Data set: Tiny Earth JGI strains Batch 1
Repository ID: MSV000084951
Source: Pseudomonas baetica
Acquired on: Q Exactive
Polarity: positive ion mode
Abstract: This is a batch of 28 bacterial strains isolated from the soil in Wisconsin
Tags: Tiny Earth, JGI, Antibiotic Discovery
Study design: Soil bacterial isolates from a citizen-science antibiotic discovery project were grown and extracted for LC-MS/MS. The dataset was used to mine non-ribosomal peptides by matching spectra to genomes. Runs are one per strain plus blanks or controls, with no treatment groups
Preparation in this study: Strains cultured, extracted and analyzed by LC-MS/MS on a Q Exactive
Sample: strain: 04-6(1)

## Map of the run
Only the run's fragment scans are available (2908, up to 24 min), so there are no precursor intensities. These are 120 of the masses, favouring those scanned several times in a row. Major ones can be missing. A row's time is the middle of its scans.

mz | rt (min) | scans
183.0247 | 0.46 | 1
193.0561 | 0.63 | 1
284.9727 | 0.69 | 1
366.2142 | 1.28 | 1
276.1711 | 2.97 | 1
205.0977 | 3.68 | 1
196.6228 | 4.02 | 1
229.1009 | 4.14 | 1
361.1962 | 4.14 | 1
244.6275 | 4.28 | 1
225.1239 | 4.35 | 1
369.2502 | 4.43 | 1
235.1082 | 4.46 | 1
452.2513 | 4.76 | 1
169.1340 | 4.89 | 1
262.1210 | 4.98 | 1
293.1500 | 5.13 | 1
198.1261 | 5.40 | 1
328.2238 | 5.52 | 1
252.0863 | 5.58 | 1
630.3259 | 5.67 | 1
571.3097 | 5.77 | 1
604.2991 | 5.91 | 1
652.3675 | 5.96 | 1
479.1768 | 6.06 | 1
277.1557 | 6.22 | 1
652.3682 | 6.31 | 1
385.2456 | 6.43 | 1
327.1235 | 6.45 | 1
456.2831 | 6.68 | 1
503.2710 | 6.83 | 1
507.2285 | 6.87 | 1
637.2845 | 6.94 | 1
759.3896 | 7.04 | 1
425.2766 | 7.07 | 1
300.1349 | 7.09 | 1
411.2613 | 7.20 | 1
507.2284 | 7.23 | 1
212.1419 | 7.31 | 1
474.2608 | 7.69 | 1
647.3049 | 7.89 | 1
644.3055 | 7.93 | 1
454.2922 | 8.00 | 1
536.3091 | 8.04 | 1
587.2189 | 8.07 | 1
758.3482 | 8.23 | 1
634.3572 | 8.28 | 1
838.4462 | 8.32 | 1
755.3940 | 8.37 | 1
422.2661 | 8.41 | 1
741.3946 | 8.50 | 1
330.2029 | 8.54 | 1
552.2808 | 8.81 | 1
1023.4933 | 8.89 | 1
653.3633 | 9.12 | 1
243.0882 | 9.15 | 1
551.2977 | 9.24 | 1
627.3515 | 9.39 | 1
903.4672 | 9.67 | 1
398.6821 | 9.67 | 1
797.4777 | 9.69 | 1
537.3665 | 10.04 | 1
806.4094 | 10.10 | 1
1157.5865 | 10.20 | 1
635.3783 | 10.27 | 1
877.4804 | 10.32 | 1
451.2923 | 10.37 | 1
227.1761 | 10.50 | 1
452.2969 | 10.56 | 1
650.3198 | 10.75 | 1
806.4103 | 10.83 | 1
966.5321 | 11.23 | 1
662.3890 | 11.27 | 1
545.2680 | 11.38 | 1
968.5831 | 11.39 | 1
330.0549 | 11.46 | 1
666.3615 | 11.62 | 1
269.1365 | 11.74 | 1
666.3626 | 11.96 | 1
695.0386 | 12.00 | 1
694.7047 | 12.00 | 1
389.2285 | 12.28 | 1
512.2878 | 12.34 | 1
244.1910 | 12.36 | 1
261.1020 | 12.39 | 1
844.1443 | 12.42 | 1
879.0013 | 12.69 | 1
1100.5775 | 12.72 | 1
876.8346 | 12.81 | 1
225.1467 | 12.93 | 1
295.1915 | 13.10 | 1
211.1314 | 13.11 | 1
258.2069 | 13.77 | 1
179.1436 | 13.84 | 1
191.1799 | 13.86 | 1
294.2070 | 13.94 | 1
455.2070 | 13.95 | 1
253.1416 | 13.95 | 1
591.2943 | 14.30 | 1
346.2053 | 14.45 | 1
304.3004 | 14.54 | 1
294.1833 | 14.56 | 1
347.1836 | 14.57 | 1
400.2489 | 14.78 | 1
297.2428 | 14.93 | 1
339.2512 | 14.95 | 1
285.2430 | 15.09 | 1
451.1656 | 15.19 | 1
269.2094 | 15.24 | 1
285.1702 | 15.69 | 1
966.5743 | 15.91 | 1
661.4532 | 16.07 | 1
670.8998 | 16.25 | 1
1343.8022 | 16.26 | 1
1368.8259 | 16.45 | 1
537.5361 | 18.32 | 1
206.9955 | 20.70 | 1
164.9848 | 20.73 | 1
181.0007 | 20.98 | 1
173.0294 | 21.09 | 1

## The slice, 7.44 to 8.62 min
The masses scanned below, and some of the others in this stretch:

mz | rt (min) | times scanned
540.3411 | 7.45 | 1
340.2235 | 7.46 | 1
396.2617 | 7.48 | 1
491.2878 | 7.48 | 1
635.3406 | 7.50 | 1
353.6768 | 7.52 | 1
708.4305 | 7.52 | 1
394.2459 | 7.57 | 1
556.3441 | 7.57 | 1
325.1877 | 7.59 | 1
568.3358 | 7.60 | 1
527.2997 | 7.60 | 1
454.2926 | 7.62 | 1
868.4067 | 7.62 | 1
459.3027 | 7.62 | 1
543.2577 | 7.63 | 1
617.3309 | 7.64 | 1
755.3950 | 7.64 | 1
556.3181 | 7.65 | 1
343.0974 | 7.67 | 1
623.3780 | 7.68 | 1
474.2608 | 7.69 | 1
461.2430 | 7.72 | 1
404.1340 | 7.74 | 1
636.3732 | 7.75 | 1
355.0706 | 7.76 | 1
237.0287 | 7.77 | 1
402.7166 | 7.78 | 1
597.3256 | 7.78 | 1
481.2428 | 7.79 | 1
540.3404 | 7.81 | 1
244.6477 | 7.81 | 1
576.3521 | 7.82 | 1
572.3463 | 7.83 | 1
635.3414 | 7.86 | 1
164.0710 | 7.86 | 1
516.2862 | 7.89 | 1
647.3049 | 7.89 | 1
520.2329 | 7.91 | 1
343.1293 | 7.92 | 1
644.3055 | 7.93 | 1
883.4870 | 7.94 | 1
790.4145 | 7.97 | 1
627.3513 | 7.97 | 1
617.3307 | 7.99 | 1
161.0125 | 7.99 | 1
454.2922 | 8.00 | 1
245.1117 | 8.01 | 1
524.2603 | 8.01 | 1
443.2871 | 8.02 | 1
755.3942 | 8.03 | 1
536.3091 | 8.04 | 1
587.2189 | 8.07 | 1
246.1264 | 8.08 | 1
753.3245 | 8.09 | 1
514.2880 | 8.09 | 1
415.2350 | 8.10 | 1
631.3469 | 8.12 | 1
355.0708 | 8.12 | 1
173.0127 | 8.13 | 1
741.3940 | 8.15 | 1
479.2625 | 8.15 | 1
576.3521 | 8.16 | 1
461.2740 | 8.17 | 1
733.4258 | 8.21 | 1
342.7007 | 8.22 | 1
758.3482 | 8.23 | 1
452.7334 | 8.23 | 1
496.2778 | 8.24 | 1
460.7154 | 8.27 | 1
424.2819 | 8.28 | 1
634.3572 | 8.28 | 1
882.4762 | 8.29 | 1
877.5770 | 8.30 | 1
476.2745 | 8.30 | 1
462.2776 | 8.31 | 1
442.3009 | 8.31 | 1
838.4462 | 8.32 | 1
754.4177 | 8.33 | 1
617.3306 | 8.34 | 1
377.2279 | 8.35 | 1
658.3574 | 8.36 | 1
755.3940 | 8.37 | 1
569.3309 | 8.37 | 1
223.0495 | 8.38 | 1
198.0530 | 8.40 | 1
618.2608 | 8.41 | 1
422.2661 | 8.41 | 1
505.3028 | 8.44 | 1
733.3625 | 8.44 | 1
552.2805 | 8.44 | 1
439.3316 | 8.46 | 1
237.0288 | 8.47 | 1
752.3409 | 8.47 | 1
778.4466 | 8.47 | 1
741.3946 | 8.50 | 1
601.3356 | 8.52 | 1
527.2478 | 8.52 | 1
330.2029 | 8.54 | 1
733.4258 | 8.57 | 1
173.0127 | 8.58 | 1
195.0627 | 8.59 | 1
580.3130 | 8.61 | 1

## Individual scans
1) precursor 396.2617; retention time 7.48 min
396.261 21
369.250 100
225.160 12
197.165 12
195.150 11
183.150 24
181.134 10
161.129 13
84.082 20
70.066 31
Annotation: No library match. No formula scored well. Mass differences fit HCN to 369.250. Low-mass fragments fit 161.129 C7H17N2O2+, 84.082 C5H10N+. Commonly read as 84.082 (lysine or pipecolate immonium), though other structures fit.

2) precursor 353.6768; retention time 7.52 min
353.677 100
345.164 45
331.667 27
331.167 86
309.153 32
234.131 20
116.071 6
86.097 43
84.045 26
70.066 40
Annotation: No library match. No formula scored well. Low-mass fragments fit 116.071 C5H10NO2+, 84.045 C4H6NO+. Commonly read as 84.045 (glutamate or glutamine fragment), though other structures fit.

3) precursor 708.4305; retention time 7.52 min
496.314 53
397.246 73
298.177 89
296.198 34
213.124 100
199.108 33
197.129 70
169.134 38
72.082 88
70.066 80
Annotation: Tentatively CC(C)C(NC(=O)C(NC(=O)C1CCCN1C(=O)C(N)C(C)O)C(C)C)C(=O)NC(C(=O)N1CCCC1C(=O)N1CCCC1C(=O)O)C(C)C or a related isomer (C34H57N7O9, [M+H]+). Class: Polypeptides.
Fragment ions:
  m/z 496.314 C24H42N5O6+
  m/z 397.246 C19H33N4O5+
  m/z 298.177 C14H24N3O4+
  m/z 296.198 C15H26N3O3+
  m/z 213.124 C10H17N2O3+
  m/z 199.108 C9H15N2O3+
  m/z 197.129 C10H17N2O2+
  m/z 169.134 C9H17N2O+
  m/z 72.082 C4H10N+
  m/z 70.066 C4H8N+

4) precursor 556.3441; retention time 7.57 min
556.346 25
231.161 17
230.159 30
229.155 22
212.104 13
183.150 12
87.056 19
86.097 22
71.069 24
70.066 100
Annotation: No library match. No formula scored well. Low-mass fragments fit 87.056 C3H7N2O+, 86.097 C5H12N+. Commonly read as 86.097 (leucine or isoleucine immonium), though other structures fit.

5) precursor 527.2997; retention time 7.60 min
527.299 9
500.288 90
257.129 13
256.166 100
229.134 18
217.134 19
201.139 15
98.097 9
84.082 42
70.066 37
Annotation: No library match. No formula scored well. Low-mass fragments fit 98.097 C6H12N+, 84.082 C5H10N+. Commonly read as 84.082 (lysine or pipecolate immonium), though other structures fit.

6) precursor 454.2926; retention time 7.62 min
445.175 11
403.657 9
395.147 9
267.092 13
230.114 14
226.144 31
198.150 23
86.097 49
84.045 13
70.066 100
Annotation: Ion C23H40N3O6+, likely [M+H]+ of C23H39N3O6; structure open.
Fragment ions:
  m/z 230.114 C9H16N3O4+
  m/z 226.144 C12H20NO3+
  m/z 198.150 C11H20NO2+
  m/z 86.097 C5H12N+
  m/z 84.045 C4H6NO+
  m/z 70.066 C4H8N+

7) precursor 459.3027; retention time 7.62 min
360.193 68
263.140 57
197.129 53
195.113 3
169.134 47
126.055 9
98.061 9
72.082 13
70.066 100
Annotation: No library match. No formula scored well. Low-mass fragments fit 169.134 C9H17N2O+, 126.055 C6H8NO2+, 98.061 C5H8NO+.

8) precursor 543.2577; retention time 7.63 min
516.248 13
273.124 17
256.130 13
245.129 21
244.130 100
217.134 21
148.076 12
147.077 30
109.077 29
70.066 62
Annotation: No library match. No formula scored well. Mass differences fit HCN to 516.248. Low-mass fragments fit 148.076 C9H10NO+, 147.077 C5H11N2O3+, 109.077 C6H9N2+.

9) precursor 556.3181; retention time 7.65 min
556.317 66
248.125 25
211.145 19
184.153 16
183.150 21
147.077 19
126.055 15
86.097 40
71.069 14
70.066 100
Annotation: Ion C25H43N6O8+, likely [M+H]+ of C25H42N6O8; structure open. Class: Polypeptides. What was isolated is the M+1 isotope of that ion.

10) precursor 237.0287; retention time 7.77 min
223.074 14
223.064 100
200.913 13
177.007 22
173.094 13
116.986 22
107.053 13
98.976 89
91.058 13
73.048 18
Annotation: Reads as siloxane background ion.

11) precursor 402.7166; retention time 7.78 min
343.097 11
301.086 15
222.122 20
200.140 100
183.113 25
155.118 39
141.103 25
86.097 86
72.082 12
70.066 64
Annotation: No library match. No formula scored well. Low-mass fragments fit 155.118 C8H15N2O+, 141.103 C7H13N2O+, 86.097 C5H12N+. Commonly read as 86.097 (leucine or isoleucine immonium), though other structures fit.

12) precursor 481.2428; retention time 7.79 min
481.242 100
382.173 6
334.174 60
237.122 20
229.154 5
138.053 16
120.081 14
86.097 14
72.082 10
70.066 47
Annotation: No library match. No formula scored well. Low-mass fragments fit 120.081 C8H10N+, 86.097 C5H12N+. Commonly read as 120.081 (phenylalanine immonium), 86.097 (leucine or isoleucine immonium), though other structures fit.

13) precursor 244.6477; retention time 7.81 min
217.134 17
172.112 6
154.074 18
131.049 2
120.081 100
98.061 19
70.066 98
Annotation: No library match. No formula scored well.

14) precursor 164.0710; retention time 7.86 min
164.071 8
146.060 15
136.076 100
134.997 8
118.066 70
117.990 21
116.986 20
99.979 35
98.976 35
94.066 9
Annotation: Ion C9H10NO2+, likely [M+H]+ of C9H9NO2; structure open.
Chance of each structure for C9H9NO2 [M+H]+:
  14% 2,6-Diacetylpyridine, CC(=O)c1cccc(C(C)=O)n1
  86% none of these
Fragment ions:
  m/z 164.071 C9H10NO2+ (precursor)
  m/z 146.060 C9H8NO+ (loss of H2O)
  m/z 136.076 C8H10NO+ (loss of CO)
  m/z 118.066 C8H8N+ (loss of CH2O2)
  m/z 94.066 C6H8N+ (loss of C3H2O2)

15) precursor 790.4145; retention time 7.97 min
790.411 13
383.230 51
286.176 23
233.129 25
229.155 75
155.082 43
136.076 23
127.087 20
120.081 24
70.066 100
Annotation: Tentatively CCC(C)C(NC(=O)C1CCCN1C(=O)CNC(=O)C1CCCN1C(=O)C(Cc1ccccc1)NC(=O)C1CCCN1C(=O)C(N)Cc1ccc(O)cc1)C(=O)O or a related isomer (C41H55N7O9, [M+H]+).
Fragment ions:
  m/z 790.411 C41H56N7O9+ (precursor)
  m/z 286.176 C13H24N3O4+
  m/z 233.129 C13H17N2O2+
  m/z 229.155 C11H21N2O3+
  m/z 155.082 C7H11N2O2+
  m/z 136.076 C8H10NO+
  m/z 127.087 C6H11N2O+
  m/z 120.081 C8H10N+
  m/z 70.066 C4H8N+

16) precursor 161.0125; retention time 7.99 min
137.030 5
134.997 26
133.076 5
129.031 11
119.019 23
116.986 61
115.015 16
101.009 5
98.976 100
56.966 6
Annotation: Likely magnesium adduct ion: MgC4H9O3S+.

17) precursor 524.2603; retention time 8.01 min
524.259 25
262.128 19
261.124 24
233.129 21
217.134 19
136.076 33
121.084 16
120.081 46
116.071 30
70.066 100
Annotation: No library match. No formula scored well. Low-mass fragments fit 136.076 C8H10NO+, 120.081 C8H10N+, 116.071 C5H10NO2+. Commonly read as 136.076 (tyrosine immonium), 120.081 (phenylalanine immonium), though other structures fit.

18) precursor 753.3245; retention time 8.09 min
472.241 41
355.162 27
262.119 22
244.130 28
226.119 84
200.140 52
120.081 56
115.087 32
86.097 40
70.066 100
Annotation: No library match. No formula scored well. Low-mass fragments fit 120.081 C8H10N+, 115.087 C5H11N2O+, 86.097 C5H12N+. Commonly read as 120.081 (phenylalanine immonium), 86.097 (leucine or isoleucine immonium), though other structures fit.

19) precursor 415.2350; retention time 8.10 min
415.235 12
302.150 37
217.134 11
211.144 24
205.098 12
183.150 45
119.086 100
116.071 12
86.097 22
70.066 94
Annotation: Ion C22H31N4O4+, likely [M+H]+ of C22H30N4O4; structure open. Class: Carboxylic acids and derivatives.
Chance of each structure for C22H30N4O4 [M+H]+:
  17% CC(C)CC(N)C(=O)N1CCCC1C(=O)NC(Cc1c[nH]c2ccccc12)C(=O)O
  6% CCC(C)C(N)C(=O)N1CCCC1C(=O)NC(Cc1c[nH]c2ccccc12)C(=O)O
  77% none of these
Fragment ions:
  m/z 415.235 C22H31N4O4+ (precursor)
  m/z 302.150 C16H20N3O3+
  m/z 217.134 C13H17N2O+
  m/z 211.144 C11H19N2O2+
  m/z 205.098 C11H13N2O2+
  m/z 183.150 C10H19N2O+
  m/z 119.086 C9H11+
  m/z 116.071 C5H10NO2+
  m/z 86.097 C5H12N+
  m/z 70.066 C4H8N+

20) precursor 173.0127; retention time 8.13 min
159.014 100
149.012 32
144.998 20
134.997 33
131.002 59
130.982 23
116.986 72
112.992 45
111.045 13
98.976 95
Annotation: Likely calcium adduct ion: CaC5H9O4+.

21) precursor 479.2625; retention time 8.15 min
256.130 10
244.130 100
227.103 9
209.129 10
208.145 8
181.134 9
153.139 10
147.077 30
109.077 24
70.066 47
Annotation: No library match. No formula scored well. Low-mass fragments fit 153.139 C9H17N2+, 147.077 C5H11N2O3+, 109.077 C6H9N2+.

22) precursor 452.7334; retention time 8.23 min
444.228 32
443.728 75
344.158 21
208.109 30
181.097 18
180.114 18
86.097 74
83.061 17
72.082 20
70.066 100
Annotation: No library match. No formula scored well. Low-mass fragments fit 86.097 C5H12N+, 83.061 C4H7N2+. Commonly read as 86.097 (leucine or isoleucine immonium), though other structures fit.

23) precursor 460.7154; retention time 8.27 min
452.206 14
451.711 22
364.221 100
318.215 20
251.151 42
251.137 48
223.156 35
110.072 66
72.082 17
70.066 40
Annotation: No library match. No formula scored well. Low-mass fragments fit 110.072 C5H8N3+. Commonly read as 110.072 (histidine immonium), though other structures fit.

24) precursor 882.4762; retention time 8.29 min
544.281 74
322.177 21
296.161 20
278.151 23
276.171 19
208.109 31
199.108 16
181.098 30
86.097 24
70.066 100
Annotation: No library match. No formula scored well. Low-mass fragments fit 86.097 C5H12N+. Commonly read as 86.097 (leucine or isoleucine immonium), though other structures fit.

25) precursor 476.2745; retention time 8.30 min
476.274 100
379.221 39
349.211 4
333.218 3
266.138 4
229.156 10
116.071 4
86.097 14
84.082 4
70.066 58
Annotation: Ion C23H39N3NaO6+, likely [M+Na]+ of C23H39N3O6; structure open. This ion alone may not settle the call.
Fragment ions:
  m/z 476.274 C23H39N3NaO6+ (precursor)
  m/z 379.221 C18H32N2NaO5+ (loss of C5H7NO)
  m/z 349.211 C17H30N2NaO4+
  m/z 333.218 C19H29N2O3+
  m/z 229.156 C11H21N2O3+
  m/z 116.071 C5H10NO2+
  m/z 86.097 C5H12N+
  m/z 84.082 C5H10N+
  m/z 70.066 C4H8N+

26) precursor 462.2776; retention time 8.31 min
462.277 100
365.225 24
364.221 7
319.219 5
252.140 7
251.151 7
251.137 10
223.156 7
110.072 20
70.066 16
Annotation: Tentative composition C22H38N4NaO5+. What was isolated is the M+1 isotope of that ion.

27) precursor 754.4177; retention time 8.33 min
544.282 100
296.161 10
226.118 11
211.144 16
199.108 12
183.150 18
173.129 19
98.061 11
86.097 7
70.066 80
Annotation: Ion C35H60N7O9S+, likely [M+H]+ of C35H59N7O9S; structure open. Class: Polypeptides.
Fragment ions:
  m/z 296.161 C14H22N3O4+
  m/z 226.118 C8H14N6O2+•
  m/z 211.144 C11H19N2O2+
  m/z 199.108 C9H15N2O3+
  m/z 183.150 C10H19N2O+
  m/z 173.129 C8H17N2O2+
  m/z 98.061 C5H8NO+
  m/z 86.097 C5H12N+
  m/z 70.066 C4H8N+

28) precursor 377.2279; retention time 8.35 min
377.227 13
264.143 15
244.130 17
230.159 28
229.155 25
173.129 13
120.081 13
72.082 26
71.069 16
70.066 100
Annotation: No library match. No formula scored well. Low-mass fragments fit 173.129 C8H17N2O2+, 120.081 C8H10N+.

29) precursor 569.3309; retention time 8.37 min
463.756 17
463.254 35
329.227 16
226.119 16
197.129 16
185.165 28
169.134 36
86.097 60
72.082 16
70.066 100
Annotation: Tentative composition C26H45N6O8+.
Fragment ions:
  m/z 463.254 C18H35N6O8+
  m/z 226.119 C10H16N3O3+
  m/z 197.129 C10H17N2O2+
  m/z 185.165 C10H21N2O+
  m/z 169.134 C9H17N2O+
  m/z 86.097 C5H12N+
  m/z 72.082 C4H10N+
  m/z 70.066 C4H8N+

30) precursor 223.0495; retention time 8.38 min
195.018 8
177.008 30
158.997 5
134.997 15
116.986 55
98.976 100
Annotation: Likely calcium adduct ion: CaC6H15O6+.

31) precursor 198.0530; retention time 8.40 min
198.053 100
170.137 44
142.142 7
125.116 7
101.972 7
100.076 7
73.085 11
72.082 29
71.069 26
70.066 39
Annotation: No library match. No formula scored well. Mass differences fit H3PO4 to 100.076. Low-mass fragments fit 100.076 C5H10NO+.

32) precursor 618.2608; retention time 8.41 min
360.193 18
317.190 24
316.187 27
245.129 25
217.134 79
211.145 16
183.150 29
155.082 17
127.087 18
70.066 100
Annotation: Ion C29H40N5O8S+, likely [M+H]+ of C29H39N5O8S; structure open.
Fragment ions:
  m/z 316.187 C14H26N3O5+
  m/z 245.129 C14H17N2O2+
  m/z 217.134 C13H17N2O+
  m/z 211.145 C11H19N2O2+
  m/z 183.150 C10H19N2O+
  m/z 155.082 C7H11N2O2+
  m/z 127.087 C6H11N2O+
  m/z 70.066 C4H8N+

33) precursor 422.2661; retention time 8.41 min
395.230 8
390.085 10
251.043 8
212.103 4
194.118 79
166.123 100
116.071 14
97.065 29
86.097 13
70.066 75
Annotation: Ion C22H36N3O5+, likely [M+H]+ of C22H35N3O5; structure open.
Fragment ions:
  m/z 212.103 C9H14N3O3+
  m/z 194.118 C11H16NO2+
  m/z 166.123 C10H16NO+
  m/z 116.071 C5H10NO2+
  m/z 97.065 C6H9O+
  m/z 86.097 C5H12N+
  m/z 70.066 C4H8N+

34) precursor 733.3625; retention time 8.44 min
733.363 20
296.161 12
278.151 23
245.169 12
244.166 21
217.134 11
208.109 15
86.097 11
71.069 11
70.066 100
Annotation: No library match. No formula scored well. Low-mass fragments fit 86.097 C5H12N+.

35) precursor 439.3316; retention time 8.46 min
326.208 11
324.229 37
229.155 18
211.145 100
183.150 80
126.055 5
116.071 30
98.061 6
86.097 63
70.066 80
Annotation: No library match. No formula scored well. Low-mass fragments fit 116.071 C5H10NO2+, 98.061 C5H8NO+, 86.097 C5H12N+. Commonly read as 86.097 (leucine or isoleucine immonium), though other structures fit.

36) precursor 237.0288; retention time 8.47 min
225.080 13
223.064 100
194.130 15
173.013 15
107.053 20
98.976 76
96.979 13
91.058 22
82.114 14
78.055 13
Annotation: Reads as siloxane background ion.

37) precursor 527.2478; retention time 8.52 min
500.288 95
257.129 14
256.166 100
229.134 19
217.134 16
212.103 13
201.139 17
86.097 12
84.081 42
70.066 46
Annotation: Ion C22H35N6O9+, likely [M+H]+ of C22H34N6O9; structure open. This scan alone may not settle the call.
Fragment ions:
  m/z 257.129 C15H17N2O2+
  m/z 256.166 C12H22N3O3+
  m/z 229.134 C14H17N2O+
  m/z 217.134 C13H17N2O+
  m/z 212.103 C9H14N3O3+
  m/z 201.139 C13H17N2+
  m/z 86.097 C5H12N+
  m/z 84.081 C5H10N+
  m/z 70.066 C4H8N+

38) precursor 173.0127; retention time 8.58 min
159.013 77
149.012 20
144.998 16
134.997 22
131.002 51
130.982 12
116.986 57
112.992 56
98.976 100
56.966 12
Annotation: Likely calcium adduct ion: CaC5H9O4+.

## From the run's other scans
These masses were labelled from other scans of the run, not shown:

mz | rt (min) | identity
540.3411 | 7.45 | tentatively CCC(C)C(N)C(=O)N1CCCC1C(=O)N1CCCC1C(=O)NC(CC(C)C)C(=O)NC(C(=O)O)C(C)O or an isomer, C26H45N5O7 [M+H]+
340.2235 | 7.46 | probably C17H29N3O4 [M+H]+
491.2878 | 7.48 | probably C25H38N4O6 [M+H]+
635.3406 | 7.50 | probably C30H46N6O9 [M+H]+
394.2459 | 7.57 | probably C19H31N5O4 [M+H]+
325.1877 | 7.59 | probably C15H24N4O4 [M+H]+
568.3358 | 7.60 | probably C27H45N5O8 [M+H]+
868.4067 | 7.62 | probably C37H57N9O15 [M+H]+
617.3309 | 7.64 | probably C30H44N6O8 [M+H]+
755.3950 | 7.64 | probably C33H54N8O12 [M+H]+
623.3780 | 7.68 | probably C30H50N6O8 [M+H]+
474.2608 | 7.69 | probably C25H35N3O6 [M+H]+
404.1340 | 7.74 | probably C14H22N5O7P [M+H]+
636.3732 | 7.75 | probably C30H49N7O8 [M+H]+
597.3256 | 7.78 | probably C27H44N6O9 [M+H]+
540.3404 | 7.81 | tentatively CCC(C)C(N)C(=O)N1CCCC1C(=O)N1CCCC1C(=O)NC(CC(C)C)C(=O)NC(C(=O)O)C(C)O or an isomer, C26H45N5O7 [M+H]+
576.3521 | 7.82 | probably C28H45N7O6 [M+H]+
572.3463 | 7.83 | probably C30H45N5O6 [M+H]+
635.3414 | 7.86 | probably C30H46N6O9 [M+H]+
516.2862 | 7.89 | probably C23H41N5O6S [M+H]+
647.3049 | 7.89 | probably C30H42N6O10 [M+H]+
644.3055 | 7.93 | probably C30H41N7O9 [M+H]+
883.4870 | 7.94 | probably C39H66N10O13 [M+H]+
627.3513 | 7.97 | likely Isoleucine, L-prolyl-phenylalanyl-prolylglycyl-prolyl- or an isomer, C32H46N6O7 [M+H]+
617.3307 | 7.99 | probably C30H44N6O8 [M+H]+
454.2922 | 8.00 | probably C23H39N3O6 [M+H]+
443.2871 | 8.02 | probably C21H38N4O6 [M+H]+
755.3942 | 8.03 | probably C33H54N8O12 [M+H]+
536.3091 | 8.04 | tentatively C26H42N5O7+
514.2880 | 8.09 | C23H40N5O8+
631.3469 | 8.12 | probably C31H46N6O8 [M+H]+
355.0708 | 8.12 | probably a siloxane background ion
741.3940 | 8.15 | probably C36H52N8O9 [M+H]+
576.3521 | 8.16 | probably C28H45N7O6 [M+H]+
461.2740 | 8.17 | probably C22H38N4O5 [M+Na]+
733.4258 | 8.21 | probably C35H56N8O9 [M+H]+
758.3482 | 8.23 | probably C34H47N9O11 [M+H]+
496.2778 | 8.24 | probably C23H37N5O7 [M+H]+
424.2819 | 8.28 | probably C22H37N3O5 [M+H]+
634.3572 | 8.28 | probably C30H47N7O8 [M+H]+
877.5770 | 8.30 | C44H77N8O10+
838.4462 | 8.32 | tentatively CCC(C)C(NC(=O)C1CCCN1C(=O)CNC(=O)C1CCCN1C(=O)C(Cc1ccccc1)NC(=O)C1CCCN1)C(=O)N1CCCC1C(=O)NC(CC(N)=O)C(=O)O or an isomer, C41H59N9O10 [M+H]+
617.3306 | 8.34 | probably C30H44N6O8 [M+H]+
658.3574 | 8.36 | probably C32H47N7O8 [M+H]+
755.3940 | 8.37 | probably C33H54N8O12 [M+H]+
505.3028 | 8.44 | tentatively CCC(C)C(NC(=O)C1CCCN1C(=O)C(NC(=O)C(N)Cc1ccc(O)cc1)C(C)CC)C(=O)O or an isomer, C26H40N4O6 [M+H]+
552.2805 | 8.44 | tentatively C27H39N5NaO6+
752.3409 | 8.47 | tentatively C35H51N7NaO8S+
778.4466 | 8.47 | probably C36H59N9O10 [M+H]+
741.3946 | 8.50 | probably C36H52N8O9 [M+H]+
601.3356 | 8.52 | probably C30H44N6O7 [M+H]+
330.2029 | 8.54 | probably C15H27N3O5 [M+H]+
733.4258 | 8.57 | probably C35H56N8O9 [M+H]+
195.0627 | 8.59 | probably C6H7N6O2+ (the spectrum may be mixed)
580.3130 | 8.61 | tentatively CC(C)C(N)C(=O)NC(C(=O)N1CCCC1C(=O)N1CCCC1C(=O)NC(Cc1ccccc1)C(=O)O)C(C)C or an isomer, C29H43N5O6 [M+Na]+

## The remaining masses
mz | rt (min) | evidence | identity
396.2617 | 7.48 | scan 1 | unlabelled
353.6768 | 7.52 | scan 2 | unlabelled
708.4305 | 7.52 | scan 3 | tentatively CC(C)C(NC(=O)C(NC(=O)C1CCCN1C(=O)C(N)C(C)O)C(C)C)C(=O)NC(C(=O)N1CCCC1C(=O)N1CCCC1C(=O)O)C(C)C or an isomer, C34H57N7O9 [M+H]+
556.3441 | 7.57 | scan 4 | unlabelled
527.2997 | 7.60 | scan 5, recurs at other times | unlabelled (perhaps background, or a peak's tail)
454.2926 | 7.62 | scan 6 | probably C23H39N3O6 [M+H]+
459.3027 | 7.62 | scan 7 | unlabelled
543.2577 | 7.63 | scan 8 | unlabelled
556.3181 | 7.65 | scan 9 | perhaps an isotope peak of C25H43N6O8+
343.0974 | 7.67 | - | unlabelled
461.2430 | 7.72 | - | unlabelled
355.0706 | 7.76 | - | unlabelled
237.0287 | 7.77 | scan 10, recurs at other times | probably a siloxane background ion (perhaps background, or a peak's tail)
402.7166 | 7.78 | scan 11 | unlabelled
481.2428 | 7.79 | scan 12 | unlabelled
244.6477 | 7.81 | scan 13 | unlabelled
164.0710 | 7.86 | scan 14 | probably C9H9NO2 [M+H]+
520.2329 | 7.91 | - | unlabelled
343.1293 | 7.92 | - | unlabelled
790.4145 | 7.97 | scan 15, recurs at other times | tentatively CCC(C)C(NC(=O)C1CCCN1C(=O)CNC(=O)C1CCCN1C(=O)C(Cc1ccccc1)NC(=O)C1CCCN1C(=O)C(N)Cc1ccc(O)cc1)C(=O)O or an isomer, C41H55N7O9 [M+H]+ (perhaps background, or a peak's tail)
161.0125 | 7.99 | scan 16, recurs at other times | probably a magnesium adduct ion (perhaps background, or a peak's tail)
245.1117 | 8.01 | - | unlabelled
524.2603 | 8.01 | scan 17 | unlabelled
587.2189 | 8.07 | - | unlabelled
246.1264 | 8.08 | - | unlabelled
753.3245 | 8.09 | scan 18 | unlabelled
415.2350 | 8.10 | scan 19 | probably C22H30N4O4 [M+H]+
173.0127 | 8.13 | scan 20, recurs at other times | probably a calcium adduct ion (perhaps background, or a peak's tail)
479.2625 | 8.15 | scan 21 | unlabelled
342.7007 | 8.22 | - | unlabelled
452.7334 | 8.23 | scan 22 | unlabelled
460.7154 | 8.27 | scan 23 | unlabelled
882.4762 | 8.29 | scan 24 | unlabelled
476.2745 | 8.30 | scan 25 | probably C23H39N3O6 [M+Na]+
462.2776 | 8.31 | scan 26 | perhaps an isotope peak of C22H38N4NaO5+
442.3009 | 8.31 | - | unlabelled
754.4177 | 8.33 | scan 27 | probably C35H59N7O9S [M+H]+
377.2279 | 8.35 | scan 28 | unlabelled
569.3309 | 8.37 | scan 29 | tentatively C26H45N6O8+
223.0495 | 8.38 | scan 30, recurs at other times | probably a calcium adduct ion (perhaps background, or a peak's tail)
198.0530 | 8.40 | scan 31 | unlabelled
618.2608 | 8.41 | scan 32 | probably C29H39N5O8S [M+H]+
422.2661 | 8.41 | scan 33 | probably C22H35N3O5 [M+H]+
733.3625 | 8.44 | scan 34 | unlabelled
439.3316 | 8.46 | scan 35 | unlabelled
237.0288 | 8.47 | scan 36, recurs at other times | probably a siloxane background ion (perhaps background, or a peak's tail)
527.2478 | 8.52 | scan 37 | probably C22H34N6O9 [M+H]+
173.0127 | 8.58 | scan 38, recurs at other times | probably a calcium adduct ion (perhaps background, or a peak's tail)